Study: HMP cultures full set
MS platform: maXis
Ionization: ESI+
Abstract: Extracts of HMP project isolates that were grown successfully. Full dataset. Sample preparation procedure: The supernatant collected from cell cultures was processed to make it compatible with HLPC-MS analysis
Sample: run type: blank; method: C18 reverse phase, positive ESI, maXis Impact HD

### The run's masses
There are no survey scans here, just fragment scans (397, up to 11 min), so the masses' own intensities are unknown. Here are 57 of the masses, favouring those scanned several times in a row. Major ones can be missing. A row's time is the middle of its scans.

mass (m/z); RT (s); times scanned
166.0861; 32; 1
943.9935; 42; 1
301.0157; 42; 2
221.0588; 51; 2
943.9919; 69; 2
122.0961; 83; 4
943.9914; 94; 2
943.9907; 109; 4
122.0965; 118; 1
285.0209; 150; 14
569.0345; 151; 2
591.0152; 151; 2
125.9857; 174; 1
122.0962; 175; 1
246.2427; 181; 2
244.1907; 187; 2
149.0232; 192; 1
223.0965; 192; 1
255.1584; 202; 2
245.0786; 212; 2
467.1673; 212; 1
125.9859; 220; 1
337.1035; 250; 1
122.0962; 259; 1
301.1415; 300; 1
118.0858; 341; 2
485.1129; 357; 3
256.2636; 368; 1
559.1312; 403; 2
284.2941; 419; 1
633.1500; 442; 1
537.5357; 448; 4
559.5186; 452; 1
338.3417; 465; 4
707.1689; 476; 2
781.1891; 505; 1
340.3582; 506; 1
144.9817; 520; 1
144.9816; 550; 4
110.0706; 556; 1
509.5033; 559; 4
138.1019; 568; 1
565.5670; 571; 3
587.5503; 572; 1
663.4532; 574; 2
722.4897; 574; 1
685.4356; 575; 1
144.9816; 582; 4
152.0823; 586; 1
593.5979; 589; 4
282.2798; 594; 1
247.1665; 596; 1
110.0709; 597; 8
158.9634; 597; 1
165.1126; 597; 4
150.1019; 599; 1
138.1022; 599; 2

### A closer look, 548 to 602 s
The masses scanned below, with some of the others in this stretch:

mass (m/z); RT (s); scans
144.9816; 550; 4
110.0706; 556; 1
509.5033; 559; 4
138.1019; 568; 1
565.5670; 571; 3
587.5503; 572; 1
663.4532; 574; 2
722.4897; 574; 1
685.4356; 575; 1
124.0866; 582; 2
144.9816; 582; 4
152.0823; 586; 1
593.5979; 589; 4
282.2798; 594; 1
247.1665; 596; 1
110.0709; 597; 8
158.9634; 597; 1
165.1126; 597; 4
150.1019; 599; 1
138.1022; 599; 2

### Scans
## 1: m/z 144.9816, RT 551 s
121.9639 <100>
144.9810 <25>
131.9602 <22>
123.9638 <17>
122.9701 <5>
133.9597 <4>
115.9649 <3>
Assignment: Reads as inorganic or metal-containing ion. Estimated probability 0.80.

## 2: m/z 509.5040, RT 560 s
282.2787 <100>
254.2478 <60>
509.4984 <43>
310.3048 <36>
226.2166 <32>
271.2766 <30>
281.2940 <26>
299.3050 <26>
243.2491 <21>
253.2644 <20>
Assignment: C32H65N2O2+; most likely C32H64N2O2 as [M+H]+. No structure assigned. Estimated probability 0.89. Class: Fatty Acyls.
Ranked candidates for C32H64N2O2 [M+H]+:
N-[2-(tetradecanoylamino)ethyl]hexadecanamide, CCCCCCCCCCCCCCCC(=O)NCCNC(=O)CCCCCCCCCCCCC, p=50%
not listed, p=50%

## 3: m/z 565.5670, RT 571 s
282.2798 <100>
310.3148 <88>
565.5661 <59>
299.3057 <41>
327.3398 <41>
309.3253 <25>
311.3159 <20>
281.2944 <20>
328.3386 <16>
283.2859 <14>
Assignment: Likely N-[2-(hexadecanoylamino)ethyl]octadecanamide, CCCCCCCCCCCCCCCCCC(=O)NCCNC(=O)CCCCCCCCCCCCCCC or a close isomer (C36H72N2O2, [M+H]+). Estimated probability 0.72.

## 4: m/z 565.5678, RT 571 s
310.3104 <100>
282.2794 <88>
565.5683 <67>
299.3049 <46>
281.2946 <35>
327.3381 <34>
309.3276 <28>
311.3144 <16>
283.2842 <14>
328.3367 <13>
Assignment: Likely N-[2-(hexadecanoylamino)ethyl]octadecanamide, CCCCCCCCCCCCCCCCCC(=O)NCCNC(=O)CCCCCCCCCCCCCCC or a close isomer (C36H72N2O2, [M+H]+). Estimated probability 0.72.

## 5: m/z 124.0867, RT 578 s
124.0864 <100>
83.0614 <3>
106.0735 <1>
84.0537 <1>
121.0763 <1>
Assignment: Ion formula C6H10N3+; adduct and structure open. This scan alone may not settle the call.

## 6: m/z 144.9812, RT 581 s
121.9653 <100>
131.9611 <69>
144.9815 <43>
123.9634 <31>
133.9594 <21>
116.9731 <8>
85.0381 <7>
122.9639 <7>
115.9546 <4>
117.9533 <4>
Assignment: Reads as inorganic or metal-containing ion. Estimated probability 0.80.

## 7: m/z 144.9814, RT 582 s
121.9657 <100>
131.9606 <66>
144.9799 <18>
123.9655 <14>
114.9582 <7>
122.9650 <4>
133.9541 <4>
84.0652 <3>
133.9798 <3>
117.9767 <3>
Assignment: Reads as inorganic or metal-containing ion. Estimated probability 0.80.

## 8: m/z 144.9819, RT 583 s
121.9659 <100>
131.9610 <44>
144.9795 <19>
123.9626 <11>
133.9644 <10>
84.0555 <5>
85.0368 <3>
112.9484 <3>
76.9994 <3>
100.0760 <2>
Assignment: Reads as inorganic or metal-containing ion. Estimated probability 0.80.

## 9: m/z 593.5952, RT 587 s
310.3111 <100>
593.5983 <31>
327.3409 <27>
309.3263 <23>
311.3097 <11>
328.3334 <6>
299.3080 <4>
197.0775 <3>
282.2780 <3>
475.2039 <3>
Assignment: Tentatively CCCCCCCCCCCCCCCCCC(=O)NCCNC(=O)CCCCCCCCCCCCCCCCC or a related isomer (C38H76N2O2, [M+H]+). Estimated probability 0.61. Class: Fatty Acyls. This scan alone may not settle the call.

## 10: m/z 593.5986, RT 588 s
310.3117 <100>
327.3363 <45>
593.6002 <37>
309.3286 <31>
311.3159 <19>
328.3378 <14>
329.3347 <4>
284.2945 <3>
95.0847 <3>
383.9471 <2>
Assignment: Likely CCCCCCCCCCCCCCCCCC(=O)NCCNC(=O)CCCCCCCCCCCCCCCCC or a close isomer (C38H76N2O2, [M+H]+). Estimated probability 0.74. Class: Fatty Acyls.

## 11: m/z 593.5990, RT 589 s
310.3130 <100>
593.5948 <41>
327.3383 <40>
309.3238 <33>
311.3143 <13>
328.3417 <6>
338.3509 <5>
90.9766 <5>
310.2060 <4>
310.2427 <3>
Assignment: Ion formula C38H77N2O2+; adduct and structure open. This scan alone may not settle the call.

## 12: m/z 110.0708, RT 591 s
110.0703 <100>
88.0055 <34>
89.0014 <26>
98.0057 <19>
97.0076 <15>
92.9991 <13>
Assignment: Tentative composition C5H8N3+. This scan alone may not settle the call.

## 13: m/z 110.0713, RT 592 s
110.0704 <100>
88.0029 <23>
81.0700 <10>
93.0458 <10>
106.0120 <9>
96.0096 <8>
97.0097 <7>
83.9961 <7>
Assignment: C5H8N3+; most likely C5H7N3 as [M+H]+. No structure assigned.

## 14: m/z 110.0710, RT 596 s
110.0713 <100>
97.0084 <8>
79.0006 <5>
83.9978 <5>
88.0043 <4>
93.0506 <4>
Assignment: C5H8N3+; most likely C5H7N3 as [M+H]+. No structure assigned.

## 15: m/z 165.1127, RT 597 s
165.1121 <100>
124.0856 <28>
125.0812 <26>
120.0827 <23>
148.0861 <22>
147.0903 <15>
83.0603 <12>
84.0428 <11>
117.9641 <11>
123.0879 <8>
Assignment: Mass differences fit NH3 to 148.0861. Tentative composition C8H13N4+. This scan alone may not settle the call. Estimated probability 0.80.

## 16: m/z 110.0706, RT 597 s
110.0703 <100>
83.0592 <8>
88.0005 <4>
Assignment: Mass differences fit HCN to 83.0592. C5H8N3+; most likely C5H7N3 as [M+H]+. No structure assigned. This scan alone may not settle the call. Estimated probability 0.86.
Ranked candidates for C5H7N3 [M+H]+:
2-methyl-1,5-dihydropyrazole-3-carbonitrile, CN1NCC=C1C#N, p=5%
N-(4-methylimidazol-1-yl)methanimine, C=Nn1cnc(C)c1, p=3%
N-(2-methylimidazol-1-yl)methanimine, C=Nn1ccnc1C, p=3%
not listed, p=89%

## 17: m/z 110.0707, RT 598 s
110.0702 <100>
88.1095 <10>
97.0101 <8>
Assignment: Ion formula C5H8N3+; adduct and structure open. This scan alone may not settle the call.

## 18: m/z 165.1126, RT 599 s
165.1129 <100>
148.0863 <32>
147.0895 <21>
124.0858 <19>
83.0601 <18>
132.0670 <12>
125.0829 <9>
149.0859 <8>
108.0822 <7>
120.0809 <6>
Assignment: Mass differences fit NH3 to 148.0863. Ion formula C8H13N4+; adduct and structure open. This scan alone may not settle the call. Estimated probability 0.93.

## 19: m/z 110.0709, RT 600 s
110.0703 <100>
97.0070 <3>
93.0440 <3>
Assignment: Mass differences fit NH3 to 93.0440. C5H8N3+; most likely C5H7N3 as [M+H]+. No structure assigned.

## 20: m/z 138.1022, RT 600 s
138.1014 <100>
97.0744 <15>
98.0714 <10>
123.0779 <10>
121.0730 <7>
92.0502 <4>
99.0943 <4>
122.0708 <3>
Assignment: Ion formula C7H12N3+; adduct and structure open. Estimated probability 0.97.

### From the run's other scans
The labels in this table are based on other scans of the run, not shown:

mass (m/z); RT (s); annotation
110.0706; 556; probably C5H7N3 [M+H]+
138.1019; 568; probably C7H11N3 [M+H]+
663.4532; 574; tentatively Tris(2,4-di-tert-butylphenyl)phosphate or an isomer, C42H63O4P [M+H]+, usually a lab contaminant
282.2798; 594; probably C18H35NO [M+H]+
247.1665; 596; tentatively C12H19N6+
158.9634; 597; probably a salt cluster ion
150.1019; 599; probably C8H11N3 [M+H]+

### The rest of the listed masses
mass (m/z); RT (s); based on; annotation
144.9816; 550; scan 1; probably an inorganic or metal-containing ion
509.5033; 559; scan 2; probably C32H64N2O2 [M+H]+
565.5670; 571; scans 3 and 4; likely N-[2-(hexadecanoylamino)ethyl]octadecanamide or an isomer, C36H72N2O2 [M+H]+, usually a lab contaminant
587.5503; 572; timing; probably [M+Na]+ of the molecule that gives 565.5670 (likely N-[2-(hexadecanoylamino)ethyl]octadecanamide or an isomer), usually a lab contaminant
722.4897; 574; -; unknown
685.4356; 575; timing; probably [M+Na]+ of the molecule that gives 663.4532 (tentatively Tris(2,4-di-tert-butylphenyl)phosphate or an isomer), usually a lab contaminant
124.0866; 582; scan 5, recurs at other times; probably C6H10N3+ (perhaps background, or a peak's tail)
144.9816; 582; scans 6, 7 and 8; probably an inorganic or metal-containing ion
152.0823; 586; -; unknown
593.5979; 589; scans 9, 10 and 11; likely CCCCCCCCCCCCCCCCCC(=O)NCCNC(=O)CCCCCCCCCCCCCCCCC or an isomer, C38H76N2O2 [M+H]+, usually a lab contaminant
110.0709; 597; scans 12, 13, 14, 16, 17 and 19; probably C5H7N3 [M+H]+
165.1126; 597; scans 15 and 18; tentatively C8H13N4+
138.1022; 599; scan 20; C7H12N3+

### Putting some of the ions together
- At 571 s, 2 masses probably come from one molecule, likely N-[2-(hexadecanoylamino)ethyl]octadecanamide or an isomer (C36H72N2O2), usually a lab contaminant: 565.5670 [M+H]+ and 587.5503 [M+Na]+.
- At 574 s, 2 masses probably come from one molecule, tentatively Tris(2,4-di-tert-butylphenyl)phosphate or an isomer (C42H63O4P), usually a lab contaminant: 663.4532 [M+H]+ and 685.4356 [M+Na]+.